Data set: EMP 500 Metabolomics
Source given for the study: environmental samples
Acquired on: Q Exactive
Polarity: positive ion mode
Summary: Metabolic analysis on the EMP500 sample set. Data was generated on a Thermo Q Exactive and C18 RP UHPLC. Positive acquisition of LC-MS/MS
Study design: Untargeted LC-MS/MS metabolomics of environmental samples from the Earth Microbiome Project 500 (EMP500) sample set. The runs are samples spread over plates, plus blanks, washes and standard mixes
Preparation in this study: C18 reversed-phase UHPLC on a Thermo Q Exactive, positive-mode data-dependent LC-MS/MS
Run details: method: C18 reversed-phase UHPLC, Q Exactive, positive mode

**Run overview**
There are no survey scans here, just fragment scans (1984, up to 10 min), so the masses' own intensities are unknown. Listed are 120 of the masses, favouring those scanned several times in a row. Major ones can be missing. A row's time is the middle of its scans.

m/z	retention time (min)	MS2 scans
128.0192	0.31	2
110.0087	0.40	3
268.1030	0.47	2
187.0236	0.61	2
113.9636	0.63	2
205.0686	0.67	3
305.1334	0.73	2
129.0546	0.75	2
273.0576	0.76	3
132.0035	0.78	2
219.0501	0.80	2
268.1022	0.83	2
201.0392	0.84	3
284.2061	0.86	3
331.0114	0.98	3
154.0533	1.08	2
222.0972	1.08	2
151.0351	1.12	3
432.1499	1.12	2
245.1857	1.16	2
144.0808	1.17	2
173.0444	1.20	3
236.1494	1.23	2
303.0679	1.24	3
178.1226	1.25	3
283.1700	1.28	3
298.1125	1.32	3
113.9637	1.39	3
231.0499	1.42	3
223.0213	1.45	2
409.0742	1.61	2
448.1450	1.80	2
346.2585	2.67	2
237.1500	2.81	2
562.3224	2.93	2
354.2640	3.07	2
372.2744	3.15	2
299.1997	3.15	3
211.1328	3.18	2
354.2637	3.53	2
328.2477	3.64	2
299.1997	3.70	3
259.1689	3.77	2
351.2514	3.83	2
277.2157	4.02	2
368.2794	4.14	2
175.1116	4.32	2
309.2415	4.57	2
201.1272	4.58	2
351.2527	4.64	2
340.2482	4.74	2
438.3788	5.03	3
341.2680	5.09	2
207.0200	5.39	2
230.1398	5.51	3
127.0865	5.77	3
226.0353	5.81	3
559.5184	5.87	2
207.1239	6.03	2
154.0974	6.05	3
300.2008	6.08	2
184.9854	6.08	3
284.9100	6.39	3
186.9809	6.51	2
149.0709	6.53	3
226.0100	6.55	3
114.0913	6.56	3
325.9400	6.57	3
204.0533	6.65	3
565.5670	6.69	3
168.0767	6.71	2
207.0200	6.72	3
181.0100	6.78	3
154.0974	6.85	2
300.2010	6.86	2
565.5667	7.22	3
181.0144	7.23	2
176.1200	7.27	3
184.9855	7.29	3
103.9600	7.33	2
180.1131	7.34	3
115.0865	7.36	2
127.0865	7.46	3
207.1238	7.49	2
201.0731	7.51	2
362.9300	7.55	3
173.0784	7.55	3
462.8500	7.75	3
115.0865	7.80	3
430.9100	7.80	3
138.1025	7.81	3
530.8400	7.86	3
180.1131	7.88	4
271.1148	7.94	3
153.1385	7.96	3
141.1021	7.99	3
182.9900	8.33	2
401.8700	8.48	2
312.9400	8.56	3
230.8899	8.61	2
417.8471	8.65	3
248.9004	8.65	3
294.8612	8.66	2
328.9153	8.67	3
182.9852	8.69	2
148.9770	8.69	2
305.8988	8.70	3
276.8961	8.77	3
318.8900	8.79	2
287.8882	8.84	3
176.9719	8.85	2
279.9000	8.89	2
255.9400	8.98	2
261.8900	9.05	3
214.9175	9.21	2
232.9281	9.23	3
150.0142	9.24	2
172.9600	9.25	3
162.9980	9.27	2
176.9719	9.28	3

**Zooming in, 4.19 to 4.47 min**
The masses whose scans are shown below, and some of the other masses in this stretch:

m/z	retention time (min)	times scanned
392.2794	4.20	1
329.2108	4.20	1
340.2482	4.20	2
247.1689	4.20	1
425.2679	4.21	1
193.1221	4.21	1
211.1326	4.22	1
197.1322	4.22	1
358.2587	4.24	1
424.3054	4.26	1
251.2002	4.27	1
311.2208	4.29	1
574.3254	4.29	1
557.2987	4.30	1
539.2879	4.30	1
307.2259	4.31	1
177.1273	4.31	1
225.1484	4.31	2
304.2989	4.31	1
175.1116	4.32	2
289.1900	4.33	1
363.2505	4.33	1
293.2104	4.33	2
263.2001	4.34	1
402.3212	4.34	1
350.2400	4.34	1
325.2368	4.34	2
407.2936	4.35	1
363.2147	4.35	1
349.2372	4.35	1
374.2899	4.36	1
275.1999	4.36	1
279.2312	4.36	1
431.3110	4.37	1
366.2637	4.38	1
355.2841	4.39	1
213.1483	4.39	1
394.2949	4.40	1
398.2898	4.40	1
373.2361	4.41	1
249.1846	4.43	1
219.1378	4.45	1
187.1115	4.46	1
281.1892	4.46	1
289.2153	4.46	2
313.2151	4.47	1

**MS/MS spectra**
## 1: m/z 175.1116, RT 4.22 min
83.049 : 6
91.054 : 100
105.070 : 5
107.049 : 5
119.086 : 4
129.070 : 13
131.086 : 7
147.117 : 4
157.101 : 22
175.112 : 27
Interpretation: Composition C12H15O+; not identified further.
Annotated peaks: 83.049 C5H7O+ loss of C7H8; 91.054 C7H7+ loss of C5H8O; 105.070 C8H9+ loss of C4H6O; 107.049 C7H7O+ loss of C5H8; 119.086 C9H11+ loss of C3H4O; 129.070 C10H9+ loss of C2H6O; 131.086 C10H11+ loss of C2H4O; 147.117 C11H15+ loss of CO; 157.101 C12H13+ loss of H2O; 175.112 precursor

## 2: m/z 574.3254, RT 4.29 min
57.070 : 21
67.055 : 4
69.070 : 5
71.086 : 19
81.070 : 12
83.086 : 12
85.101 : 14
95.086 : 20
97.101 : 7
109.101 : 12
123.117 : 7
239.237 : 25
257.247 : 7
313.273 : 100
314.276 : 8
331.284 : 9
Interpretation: Tentatively the lipid SQMG 16:0 (C25H48O11S, [M+NH4]+).
Annotated peaks: 57.070 C4H9+; 67.055 C5H7+; 69.070 C5H9+; 71.086 C5H11+; 81.070 C6H9+; 83.086 C6H11+; 85.101 C6H13+; 95.086 C7H11+; 97.101 C7H13+; 109.101 C8H13+; 123.117 C9H15+; 239.237 C16H31O+; 257.247 C16H33O2+; 313.273 C19H37O3+; 331.284 C19H39O4+

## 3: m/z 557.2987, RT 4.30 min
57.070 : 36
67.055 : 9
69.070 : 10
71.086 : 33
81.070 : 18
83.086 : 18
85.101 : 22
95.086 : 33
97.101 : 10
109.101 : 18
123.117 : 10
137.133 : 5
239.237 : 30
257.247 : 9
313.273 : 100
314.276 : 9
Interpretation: Elutes with scan 2, and the two masses fit one molecule, C25H48O11S, as [M+NH4]+ there and [M+H]+ here. Probably SQMG 16:0, C25H48O11S, as [M+H]+.
Annotated peaks: 57.070 C4H9+; 67.055 C5H7+; 69.070 C5H9+; 71.086 C5H11+; 81.070 C6H9+; 83.086 C6H11+; 85.101 C6H13+; 95.086 C7H11+; 97.101 C7H13+; 109.101 C8H13+; 123.117 C9H15+; 137.133 C10H17+; 239.237 C16H31O+; 257.247 C16H33O2+; 313.273 C19H37O3+

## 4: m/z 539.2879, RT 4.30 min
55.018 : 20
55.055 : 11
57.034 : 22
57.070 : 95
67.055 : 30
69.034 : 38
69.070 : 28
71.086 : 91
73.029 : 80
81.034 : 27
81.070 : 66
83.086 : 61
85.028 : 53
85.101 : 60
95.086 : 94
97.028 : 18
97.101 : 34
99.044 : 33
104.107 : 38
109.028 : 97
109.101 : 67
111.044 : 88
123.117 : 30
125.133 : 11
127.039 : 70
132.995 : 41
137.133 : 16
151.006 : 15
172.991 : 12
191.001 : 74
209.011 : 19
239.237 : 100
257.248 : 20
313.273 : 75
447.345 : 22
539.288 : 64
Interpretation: Appears at about the same time as scan 2, and the two masses fit one molecule, C25H48O11S, as [M+NH4]+ there and [M+H-H2O]+ here. The ion is then C25H47O10S+.
Annotated peaks: 55.018 C3H3O+; 55.055 C4H7+; 57.034 C3H5O+; 57.070 C4H9+; 67.055 C5H7+; 69.034 C4H5O+; 69.070 C5H9+; 71.086 C5H11+; 73.029 C3H5O2+; 81.034 C5H5O+; 81.070 C6H9+; 83.086 C6H11+; 85.028 C4H5O2+; 85.101 C6H13+; 95.086 C7H11+; 97.028 C5H5O2+; 97.101 C7H13+; 99.044 C5H7O2+; 109.028 C6H5O2+; 109.101 C8H13+; 111.044 C6H7O2+; 123.117 C9H15+; 125.133 C9H17+; 127.039 C6H7O3+; 132.995 C4H5O3S+; 137.133 C10H17+; 151.006 C4H7O4S+; 172.991 C6H5O4S+; 191.001 C6H7O5S+; 209.011 C6H9O6S+; 239.237 C16H31O+; 257.248 C16H33O2+; 313.273 C19H37O3+; 539.288 precursor

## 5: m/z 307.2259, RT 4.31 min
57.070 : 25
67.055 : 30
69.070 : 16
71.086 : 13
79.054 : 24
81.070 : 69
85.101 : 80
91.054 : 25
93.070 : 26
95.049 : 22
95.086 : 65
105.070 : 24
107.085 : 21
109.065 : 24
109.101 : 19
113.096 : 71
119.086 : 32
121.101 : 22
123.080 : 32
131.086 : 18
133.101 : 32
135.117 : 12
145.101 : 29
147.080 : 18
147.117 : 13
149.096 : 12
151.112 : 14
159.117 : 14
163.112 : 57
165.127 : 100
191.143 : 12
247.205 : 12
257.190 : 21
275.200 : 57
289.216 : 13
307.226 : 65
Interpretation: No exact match. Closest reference: FA 20:4 ([M+H]+ 305.2475), shifted by +1.9793 (+O -CH2). Likely C19H30O3, observed as [M+H]+. The link is tentative.
Annotated peaks: 57.070 C4H9+; 67.055 C5H7+; 69.070 C5H9+; 71.086 C5H11+; 79.054 C6H7+; 81.070 C6H9+; 85.101 C6H13+; 91.054 C7H7+; 93.070 C7H9+; 95.049 C6H7O+; 95.086 C7H11+; 105.070 C8H9+; 107.085 C8H11+; 109.065 C7H9O+; 109.101 C8H13+; 119.086 C9H11+; 121.101 C9H13+; 123.080 C8H11O+; 131.086 C10H11+; 133.101 C10H13+; 135.117 C10H15+; 145.101 C11H13+; 147.080 C10H11O+; 147.117 C11H15+; 149.096 C10H13O+; 151.112 C10H15O+; 163.112 C11H15O+; 165.127 C11H17O+; 247.205 C17H27O+ loss of C2H4O2; 289.216 C19H29O2+ loss of H2O; 307.226 precursor

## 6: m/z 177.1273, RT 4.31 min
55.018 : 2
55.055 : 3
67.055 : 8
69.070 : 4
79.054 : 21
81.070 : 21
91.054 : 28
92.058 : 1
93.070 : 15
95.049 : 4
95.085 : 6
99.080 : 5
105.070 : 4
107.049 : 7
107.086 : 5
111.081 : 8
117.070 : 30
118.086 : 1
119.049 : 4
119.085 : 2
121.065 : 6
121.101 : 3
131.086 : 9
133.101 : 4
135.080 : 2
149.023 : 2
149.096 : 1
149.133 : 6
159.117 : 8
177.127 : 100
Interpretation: Composition C12H17O+; not identified further.
Annotated peaks: 55.018 C3H3O+; 55.055 C4H7+; 67.055 C5H7+; 69.070 C5H9+; 79.054 C6H7+ loss of C6H10O; 81.070 C6H9+ loss of C6H8O; 91.054 C7H7+ loss of C5H10O; 93.070 C7H9+ loss of C5H8O; 95.049 C6H7O+ loss of C6H10; 95.085 C7H11+ loss of C5H6O; 99.080 C6H11O+ loss of C6H6; 105.070 C8H9+ loss of C4H8O; 107.049 C7H7O+ loss of C5H10; 107.086 C8H11+ loss of C4H6O; 111.081 C7H11O+ loss of C5H6; 117.070 C9H9+ loss of C3H8O; 119.049 C8H7O+ loss of C4H10; 119.085 C9H11+ loss of C3H6O; 121.065 C8H9O+ loss of C4H8; 121.101 C9H13+ loss of C3H4O; 131.086 C10H11+ loss of C2H6O; 133.101 C10H13+ loss of C2H4O; 135.080 C9H11O+ loss of C3H6; 149.096 C10H13O+ loss of C2H4; 149.133 C11H17+ loss of CO; 159.117 C12H15+ loss of H2O; 177.127 precursor

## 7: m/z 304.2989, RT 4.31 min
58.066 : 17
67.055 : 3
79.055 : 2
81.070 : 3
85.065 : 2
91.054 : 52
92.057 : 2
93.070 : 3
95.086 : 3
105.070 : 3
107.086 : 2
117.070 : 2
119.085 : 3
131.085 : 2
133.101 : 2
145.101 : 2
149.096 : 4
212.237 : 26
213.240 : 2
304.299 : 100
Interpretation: [M]+ of C21H38N; a weak lead is Benzododecinium, CCCCCCCCCCCC[N+](C)(C)Cc1ccccc1 or something close to it. Class: Benzene and substituted derivatives.
Annotated peaks: 58.066 C3H8N+; 67.055 C5H7+; 79.055 C6H7+; 81.070 C6H9+; 91.054 C7H7+; 93.070 C7H9+; 95.086 C7H11+; 105.070 C8H9+; 107.086 C8H11+; 117.070 C9H9+; 119.085 C9H11+; 131.085 C10H11+; 133.101 C10H13+; 145.101 C11H13+; 212.237 C14H30N+ loss of C7H8; 304.299 precursor

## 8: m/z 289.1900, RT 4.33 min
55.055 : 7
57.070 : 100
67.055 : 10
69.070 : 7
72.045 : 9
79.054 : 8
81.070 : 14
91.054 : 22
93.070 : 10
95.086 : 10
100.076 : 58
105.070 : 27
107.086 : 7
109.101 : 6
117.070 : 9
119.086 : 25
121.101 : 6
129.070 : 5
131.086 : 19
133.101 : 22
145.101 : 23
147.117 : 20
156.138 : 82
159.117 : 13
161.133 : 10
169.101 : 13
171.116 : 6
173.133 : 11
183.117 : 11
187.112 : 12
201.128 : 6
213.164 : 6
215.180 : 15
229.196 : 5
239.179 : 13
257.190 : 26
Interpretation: Low-mass fragments fit 173.133 C13H17+, 171.116 C13H15+, 169.101 C13H13+, 161.133 C12H17+, 159.117 C12H15+, 156.138 C9H18NO+, 147.117 C11H15+, 145.101 C11H13+, 133.101 C10H13+, 131.086 C10H11+, 129.070 C10H9+, 121.101 C9H13+, 119.086 C9H11+, 117.070 C9H9+, 109.101 C8H13+, 107.086 C8H11+, 105.070 C8H9+, 95.086 C7H11+, 93.070 C7H9+, 91.054 C7H7+, 81.070 C6H9+, 79.054 C6H7+, 72.045 C3H6NO+, 69.070 C5H9+, 67.055 C5H7+, 57.070 C4H9+, 55.055 C4H7+. Commonly read as 91.054 (benzyl or tropylium), though other structures fit. Tentative formulas, best first: C17H25N2O2+ 0.37.

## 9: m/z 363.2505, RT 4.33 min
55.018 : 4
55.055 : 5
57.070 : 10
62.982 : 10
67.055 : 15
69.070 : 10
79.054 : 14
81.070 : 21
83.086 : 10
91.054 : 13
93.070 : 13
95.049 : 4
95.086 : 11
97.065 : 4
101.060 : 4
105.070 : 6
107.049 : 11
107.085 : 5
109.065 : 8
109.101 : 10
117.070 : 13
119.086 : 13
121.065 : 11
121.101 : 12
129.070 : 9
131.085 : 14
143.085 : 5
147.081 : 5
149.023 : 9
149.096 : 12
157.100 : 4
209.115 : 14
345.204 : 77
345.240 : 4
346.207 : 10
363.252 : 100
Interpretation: Composition C22H35O4+; not identified further. This scan alone may not settle the call.
Annotated peaks: 55.018 C3H3O+; 55.055 C4H7+; 57.070 C4H9+; 67.055 C5H7+; 69.070 C5H9+; 79.054 C6H7+; 81.070 C6H9+; 83.086 C6H11+; 91.054 C7H7+; 93.070 C7H9+; 95.049 C6H7O+; 95.086 C7H11+; 97.065 C6H9O+; 101.060 C5H9O2+; 105.070 C8H9+; 107.049 C7H7O+; 107.085 C8H11+; 109.065 C7H9O+; 109.101 C8H13+; 117.070 C9H9+; 119.086 C9H11+; 121.065 C8H9O+; 121.101 C9H13+; 129.070 C10H9+; 131.085 C10H11+; 143.085 C11H11+; 147.081 C10H11O+; 149.023 C8H5O3+; 149.096 C10H13O+; 157.100 C12H13+; 363.252 precursor

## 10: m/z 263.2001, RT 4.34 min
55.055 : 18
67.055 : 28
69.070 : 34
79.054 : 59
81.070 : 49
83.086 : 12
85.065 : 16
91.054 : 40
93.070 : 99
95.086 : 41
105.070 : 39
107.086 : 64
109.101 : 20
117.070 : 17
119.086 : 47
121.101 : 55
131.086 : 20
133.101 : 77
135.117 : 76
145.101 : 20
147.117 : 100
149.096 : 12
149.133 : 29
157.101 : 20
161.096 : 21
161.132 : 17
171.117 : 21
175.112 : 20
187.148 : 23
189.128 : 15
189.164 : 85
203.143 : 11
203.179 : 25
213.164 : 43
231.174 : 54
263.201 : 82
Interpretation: Composition C17H27O2+; not identified further.
Annotated peaks: 55.055 C4H7+; 67.055 C5H7+; 69.070 C5H9+; 79.054 C6H7+; 81.070 C6H9+; 83.086 C6H11+; 85.065 C5H9O+; 91.054 C7H7+; 93.070 C7H9+; 95.086 C7H11+; 105.070 C8H9+; 107.086 C8H11+; 109.101 C8H13+; 117.070 C9H9+; 119.086 C9H11+; 121.101 C9H13+; 131.086 C10H11+; 133.101 C10H13+; 135.117 C10H15+; 145.101 C11H13+; 147.117 C11H15+; 149.096 C10H13O+; 149.133 C11H17+; 161.096 C11H13O+; 161.132 C12H17+; 175.112 C12H15O+ loss of C5H12O; 187.148 C14H19+ loss of C3H8O2; 189.128 C13H17O+ loss of C4H10O; 189.164 C14H21+ loss of C3H6O2; 203.143 C14H19O+ loss of C3H8O; 203.179 C15H23+ loss of C2H4O2; 213.164 C16H21+; 231.174 C16H23O+ loss of CH4O; 263.201 precursor

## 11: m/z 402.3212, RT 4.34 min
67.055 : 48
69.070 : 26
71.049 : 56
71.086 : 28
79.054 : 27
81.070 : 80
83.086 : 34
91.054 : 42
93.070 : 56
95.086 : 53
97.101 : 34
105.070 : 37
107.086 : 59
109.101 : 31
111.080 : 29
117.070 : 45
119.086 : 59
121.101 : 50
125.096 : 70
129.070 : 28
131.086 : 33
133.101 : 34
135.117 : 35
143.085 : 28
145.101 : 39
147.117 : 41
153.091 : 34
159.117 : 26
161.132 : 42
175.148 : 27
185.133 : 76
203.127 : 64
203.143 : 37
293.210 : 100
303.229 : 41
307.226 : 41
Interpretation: Best ion formula, uncertain: C22H44NO5+. This scan alone may not settle the call.
Annotated peaks: 67.055 C5H7+; 69.070 C5H9+; 71.049 C4H7O+; 71.086 C5H11+; 79.054 C6H7+; 81.070 C6H9+; 83.086 C6H11+; 91.054 C7H7+; 93.070 C7H9+; 95.086 C7H11+; 97.101 C7H13+; 105.070 C8H9+; 107.086 C8H11+; 109.101 C8H13+; 111.080 C7H11O+; 117.070 C9H9+; 119.086 C9H11+; 121.101 C9H13+; 125.096 C8H13O+; 129.070 C10H9+; 131.086 C10H11+; 133.101 C10H13+; 135.117 C10H15+; 143.085 C11H11+; 145.101 C11H13+; 147.117 C11H15+; 153.091 C9H13O2+; 159.117 C12H15+; 161.132 C12H17+; 175.148 C13H19+; 185.133 C14H17+; 203.127 C10H19O4+; 203.143 C14H19O+; 307.226 C19H31O3+

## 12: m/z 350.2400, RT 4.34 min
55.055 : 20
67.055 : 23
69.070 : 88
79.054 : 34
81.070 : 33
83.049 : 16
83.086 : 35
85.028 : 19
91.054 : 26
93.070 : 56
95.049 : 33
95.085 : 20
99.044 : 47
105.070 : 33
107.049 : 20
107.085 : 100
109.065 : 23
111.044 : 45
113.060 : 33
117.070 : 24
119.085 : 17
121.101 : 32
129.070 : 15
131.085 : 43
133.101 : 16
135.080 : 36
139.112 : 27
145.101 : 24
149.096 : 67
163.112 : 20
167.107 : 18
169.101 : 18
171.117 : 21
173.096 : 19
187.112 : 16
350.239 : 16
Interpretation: Best ion formula, uncertain: C21H33O4+. The selected precursor is its M+1 isotope peak.

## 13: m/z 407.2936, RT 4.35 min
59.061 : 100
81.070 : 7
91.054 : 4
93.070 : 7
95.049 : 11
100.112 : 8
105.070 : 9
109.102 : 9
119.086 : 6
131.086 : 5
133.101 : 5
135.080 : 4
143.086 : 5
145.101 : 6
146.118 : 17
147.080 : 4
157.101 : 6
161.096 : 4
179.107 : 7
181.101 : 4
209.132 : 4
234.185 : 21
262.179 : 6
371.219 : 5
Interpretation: Best ion formula, uncertain: C26H40NaO2+. This ion alone may not settle the call. Much of the strong signal is not assigned to this ion.

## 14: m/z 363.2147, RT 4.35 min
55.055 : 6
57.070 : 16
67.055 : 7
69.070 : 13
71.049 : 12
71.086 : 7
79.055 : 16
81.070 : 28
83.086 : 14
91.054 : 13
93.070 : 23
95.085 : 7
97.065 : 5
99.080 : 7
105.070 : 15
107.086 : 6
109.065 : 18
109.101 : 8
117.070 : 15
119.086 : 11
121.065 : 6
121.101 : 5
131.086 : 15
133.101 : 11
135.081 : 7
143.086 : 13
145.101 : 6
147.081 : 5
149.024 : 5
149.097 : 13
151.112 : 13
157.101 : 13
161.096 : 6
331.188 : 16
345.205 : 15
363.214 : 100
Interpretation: Likely formula C19H32O5 ([M+Na]+, ion C19H32NaO5+). This scan alone may not settle the call.
Annotated peaks: 55.055 C4H7+; 57.070 C4H9+; 67.055 C5H7+; 69.070 C5H9+; 71.049 C4H7O+; 71.086 C5H11+; 79.055 C6H7+; 81.070 C6H9+; 83.086 C6H11+; 91.054 C7H7+; 93.070 C7H9+; 95.085 C7H11+; 97.065 C6H9O+; 99.080 C6H11O+; 105.070 C8H9+; 107.086 C8H11+; 109.065 C7H9O+; 109.101 C8H13+; 117.070 C9H9+; 119.086 C9H11+; 121.065 C8H9O+; 121.101 C9H13+; 131.086 C10H11+; 133.101 C10H13+; 135.081 C9H11O+; 143.086 C11H11+; 145.101 C11H13+; 147.081 C10H11O+; 149.024 C8H5O3+; 149.097 C10H13O+; 151.112 C10H15O+; 157.101 C12H13+; 161.096 C11H13O+; 331.188 C18H28NaO4+ loss of CH4O; 345.205 C19H30NaO4+ loss of H2O; 363.214 precursor

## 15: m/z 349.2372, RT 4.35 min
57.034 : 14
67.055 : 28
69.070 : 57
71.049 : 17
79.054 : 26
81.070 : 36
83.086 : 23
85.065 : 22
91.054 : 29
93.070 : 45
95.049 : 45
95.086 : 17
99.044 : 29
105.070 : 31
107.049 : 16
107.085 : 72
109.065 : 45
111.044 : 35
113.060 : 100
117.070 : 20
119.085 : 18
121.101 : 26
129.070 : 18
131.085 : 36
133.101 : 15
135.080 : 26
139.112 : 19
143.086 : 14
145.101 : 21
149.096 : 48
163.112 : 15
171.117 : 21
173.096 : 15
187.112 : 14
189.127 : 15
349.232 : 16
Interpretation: Best ion formula, uncertain: C21H33O4+.
Annotated peaks: 57.034 C3H5O+; 67.055 C5H7+; 69.070 C5H9+; 71.049 C4H7O+; 79.054 C6H7+; 81.070 C6H9+; 83.086 C6H11+; 85.065 C5H9O+; 91.054 C7H7+; 93.070 C7H9+; 95.049 C6H7O+; 95.086 C7H11+; 99.044 C5H7O2+; 105.070 C8H9+; 107.049 C7H7O+; 107.085 C8H11+; 109.065 C7H9O+; 111.044 C6H7O2+; 113.060 C6H9O2+; 117.070 C9H9+; 119.085 C9H11+; 121.101 C9H13+; 129.070 C10H9+; 131.085 C10H11+; 133.101 C10H13+; 135.080 C9H11O+; 139.112 C9H15O+; 143.086 C11H11+; 145.101 C11H13+; 149.096 C10H13O+; 163.112 C11H15O+; 171.117 C13H15+; 173.096 C12H13O+; 187.112 C13H15O+; 189.127 C13H17O+

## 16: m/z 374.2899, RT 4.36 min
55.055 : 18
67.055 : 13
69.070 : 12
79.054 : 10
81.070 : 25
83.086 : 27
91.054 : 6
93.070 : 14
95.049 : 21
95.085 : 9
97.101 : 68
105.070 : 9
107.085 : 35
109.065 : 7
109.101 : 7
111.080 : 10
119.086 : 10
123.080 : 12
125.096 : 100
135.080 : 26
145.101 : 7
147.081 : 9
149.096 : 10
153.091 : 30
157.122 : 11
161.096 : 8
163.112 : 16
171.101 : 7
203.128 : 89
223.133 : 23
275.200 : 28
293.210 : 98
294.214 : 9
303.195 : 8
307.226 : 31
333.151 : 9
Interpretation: Likely formula C20H36O5 ([M+NH4]+, ion C20H40NO5+). Class: Fatty Acyls.
Annotated peaks: 55.055 C4H7+; 67.055 C5H7+; 69.070 C5H9+; 79.054 C6H7+; 81.070 C6H9+; 83.086 C6H11+; 91.054 C7H7+; 93.070 C7H9+; 95.049 C6H7O+; 95.085 C7H11+; 97.101 C7H13+; 105.070 C8H9+; 107.085 C8H11+; 109.065 C7H9O+; 109.101 C8H13+; 111.080 C7H11O+; 119.086 C9H11+; 123.080 C8H11O+; 125.096 C8H13O+; 135.080 C9H11O+; 145.101 C11H13+; 147.081 C10H11O+; 149.096 C10H13O+; 153.091 C9H13O2+; 157.122 C9H17O2+; 161.096 C11H13O+; 163.112 C11H15O+; 171.101 C9H15O3+; 203.128 C10H19O4+; 275.200 C18H27O2+; 293.210 C18H29O3+; 307.226 C19H31O3+
Structure candidates for C20H36O5 [M+NH4]+, most likely first: CCCCCC(O)C(C=CC(=O)CCCCCCCC(=O)OC)OC (in silico): 0.06; methyl 9-hydroxy-10-methoxy-13-oxooctadec-11-enoate, CCCCCC(=O)C=CC(OC)C(O)CCCCCCCC(=O)OC: 0.04; not listed: 0.90

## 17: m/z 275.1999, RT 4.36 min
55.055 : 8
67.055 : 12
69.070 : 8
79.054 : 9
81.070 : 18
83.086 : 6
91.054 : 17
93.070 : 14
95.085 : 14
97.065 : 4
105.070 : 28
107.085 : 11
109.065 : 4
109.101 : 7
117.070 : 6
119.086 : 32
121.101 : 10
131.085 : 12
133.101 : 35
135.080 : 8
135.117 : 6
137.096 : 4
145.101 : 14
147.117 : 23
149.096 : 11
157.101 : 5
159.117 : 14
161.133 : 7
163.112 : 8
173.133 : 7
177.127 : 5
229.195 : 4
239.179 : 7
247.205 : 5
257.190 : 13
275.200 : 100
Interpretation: Composition C18H27O2+; not identified further. Class: Fatty Acyls. Possibly formed in the source.
Annotated peaks: 55.055 C4H7+; 67.055 C5H7+; 69.070 C5H9+; 79.054 C6H7+; 81.070 C6H9+; 83.086 C6H11+; 91.054 C7H7+; 93.070 C7H9+; 95.085 C7H11+; 97.065 C6H9O+; 105.070 C8H9+; 107.085 C8H11+; 109.065 C7H9O+; 109.101 C8H13+; 117.070 C9H9+; 119.086 C9H11+; 121.101 C9H13+; 131.085 C10H11+; 133.101 C10H13+; 135.080 C9H11O+; 135.117 C10H15+; 137.096 C9H13O+; 145.101 C11H13+; 147.117 C11H15+; 149.096 C10H13O+; 157.101 C12H13+; 159.117 C12H15+; 161.133 C12H17+; 163.112 C11H15O+; 173.133 C13H17+; 177.127 C12H17O+ loss of C6H10O; 229.195 C17H25+ loss of CH2O2; 239.179 C18H23+ loss of 2 H2O; 247.205 C17H27O+ loss of CO; 257.190 C18H25O+ loss of H2O; 275.200 precursor

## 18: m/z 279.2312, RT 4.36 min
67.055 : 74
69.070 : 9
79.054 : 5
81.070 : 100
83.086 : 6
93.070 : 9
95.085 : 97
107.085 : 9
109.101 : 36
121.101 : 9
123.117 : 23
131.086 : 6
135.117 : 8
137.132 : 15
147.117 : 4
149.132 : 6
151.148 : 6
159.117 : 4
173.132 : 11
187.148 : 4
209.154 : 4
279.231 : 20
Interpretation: Composition C18H31O2+; not identified further. Class: Fatty Acyls.
Annotated peaks: 67.055 C5H7+; 69.070 C5H9+; 79.054 C6H7+; 81.070 C6H9+; 83.086 C6H11+; 93.070 C7H9+; 95.085 C7H11+; 107.085 C8H11+; 109.101 C8H13+; 121.101 C9H13+; 123.117 C9H15+; 131.086 C10H11+; 135.117 C10H15+; 137.132 C10H17+; 147.117 C11H15+; 149.132 C11H17+; 151.148 C11H19+; 209.154 C13H21O2+ loss of C5H10; 279.231 precursor

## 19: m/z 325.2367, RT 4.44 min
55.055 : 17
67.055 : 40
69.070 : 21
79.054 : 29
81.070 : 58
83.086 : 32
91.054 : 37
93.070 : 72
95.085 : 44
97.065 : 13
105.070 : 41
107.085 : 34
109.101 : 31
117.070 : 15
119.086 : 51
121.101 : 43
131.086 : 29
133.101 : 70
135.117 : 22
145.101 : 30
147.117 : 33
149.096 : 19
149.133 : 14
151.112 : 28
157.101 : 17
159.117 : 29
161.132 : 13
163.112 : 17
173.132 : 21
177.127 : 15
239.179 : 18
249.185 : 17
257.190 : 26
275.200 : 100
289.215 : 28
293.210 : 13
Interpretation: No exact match. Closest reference: FA 18:2;O3 ([M+H-H2O]+ 311.2217), shifted by +14.0157 (+CH2). Ion formula C19H33O4+. Reads as one more CH2 (methylated form or homolog). The formula is firmer than the structure.
Annotated peaks: 55.055 C4H7+; 67.055 C5H7+; 69.070 C5H9+; 79.054 C6H7+; 81.070 C6H9+; 83.086 C6H11+; 91.054 C7H7+; 93.070 C7H9+; 95.085 C7H11+; 97.065 C6H9O+; 105.070 C8H9+; 107.085 C8H11+; 109.101 C8H13+; 117.070 C9H9+; 119.086 C9H11+; 121.101 C9H13+; 131.086 C10H11+; 133.101 C10H13+; 135.117 C10H15+; 145.101 C11H13+; 147.117 C11H15+; 149.096 C10H13O+; 149.133 C11H17+; 151.112 C10H15O+; 159.117 C12H15+; 161.132 C12H17+; 163.112 C11H15O+; 173.132 C13H17+; 177.127 C12H17O+; 239.179 C18H23+; 249.185 C16H25O2+ loss of C3H8O2; 257.190 C18H25O+; 275.200 C18H27O2+; 289.215 C19H29O2+ loss of 2 H2O; 293.210 C18H29O3+ loss of CH4O

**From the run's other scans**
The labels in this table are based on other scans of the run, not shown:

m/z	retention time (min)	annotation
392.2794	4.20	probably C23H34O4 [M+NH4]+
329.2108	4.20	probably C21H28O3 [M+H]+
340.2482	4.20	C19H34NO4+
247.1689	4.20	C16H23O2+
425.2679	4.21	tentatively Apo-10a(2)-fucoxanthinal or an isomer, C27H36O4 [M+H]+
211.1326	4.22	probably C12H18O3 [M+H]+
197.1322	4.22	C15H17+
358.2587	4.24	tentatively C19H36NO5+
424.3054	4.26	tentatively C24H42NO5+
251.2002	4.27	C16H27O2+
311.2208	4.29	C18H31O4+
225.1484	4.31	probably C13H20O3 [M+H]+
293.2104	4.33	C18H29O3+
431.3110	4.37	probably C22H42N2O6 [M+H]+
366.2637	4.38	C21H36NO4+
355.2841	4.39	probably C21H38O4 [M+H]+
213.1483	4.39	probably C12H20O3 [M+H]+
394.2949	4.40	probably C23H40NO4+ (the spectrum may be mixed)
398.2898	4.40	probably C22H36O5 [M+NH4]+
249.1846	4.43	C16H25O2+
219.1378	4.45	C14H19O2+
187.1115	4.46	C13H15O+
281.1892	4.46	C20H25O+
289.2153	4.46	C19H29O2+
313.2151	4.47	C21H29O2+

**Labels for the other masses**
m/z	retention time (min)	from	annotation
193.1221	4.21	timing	probably [M+H-H2O]+ of the molecule that gives 211.1326 (C12H18O3)
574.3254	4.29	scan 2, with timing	probably [M+NH4]+ of the molecule that gives 557.2987 (likely SQMG 16:0)
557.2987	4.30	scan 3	likely SQMG 16:0, C25H48O11S [M+H]+
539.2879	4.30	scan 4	probably C25H47O10S+
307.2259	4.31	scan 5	probably C19H30O3 [M+H]+
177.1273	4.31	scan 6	C12H17O+
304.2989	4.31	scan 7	tentatively Benzododecinium or an isomer, C21H38N [M]+, usually a lab contaminant
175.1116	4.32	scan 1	C12H15O+
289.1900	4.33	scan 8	unlabelled
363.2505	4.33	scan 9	probably C22H35O4+
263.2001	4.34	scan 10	C17H27O2+
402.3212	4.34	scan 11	tentatively C22H44NO5+
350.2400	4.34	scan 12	perhaps an isotope peak of C21H33O4+
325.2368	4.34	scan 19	C19H33O4+
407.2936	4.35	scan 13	tentatively C26H40NaO2+ (the spectrum may be mixed)
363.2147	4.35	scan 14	probably C19H32O5 [M+Na]+
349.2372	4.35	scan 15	tentatively C21H33O4+
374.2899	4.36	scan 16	probably C20H36O5 [M+NH4]+
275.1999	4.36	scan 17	C18H27O2+
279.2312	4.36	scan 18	C18H31O2+
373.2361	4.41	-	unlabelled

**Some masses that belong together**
- At 4.22 min, 2 masses probably come from one molecule, C12H18O3: 211.1326 [M+H]+ and 193.1221 [M+H-H2O]+.
- At 4.30 min, 2 masses probably come from one molecule, likely SQMG 16:0 (C25H48O11S): 557.2987 [M+H]+ and 574.3254 [M+NH4]+.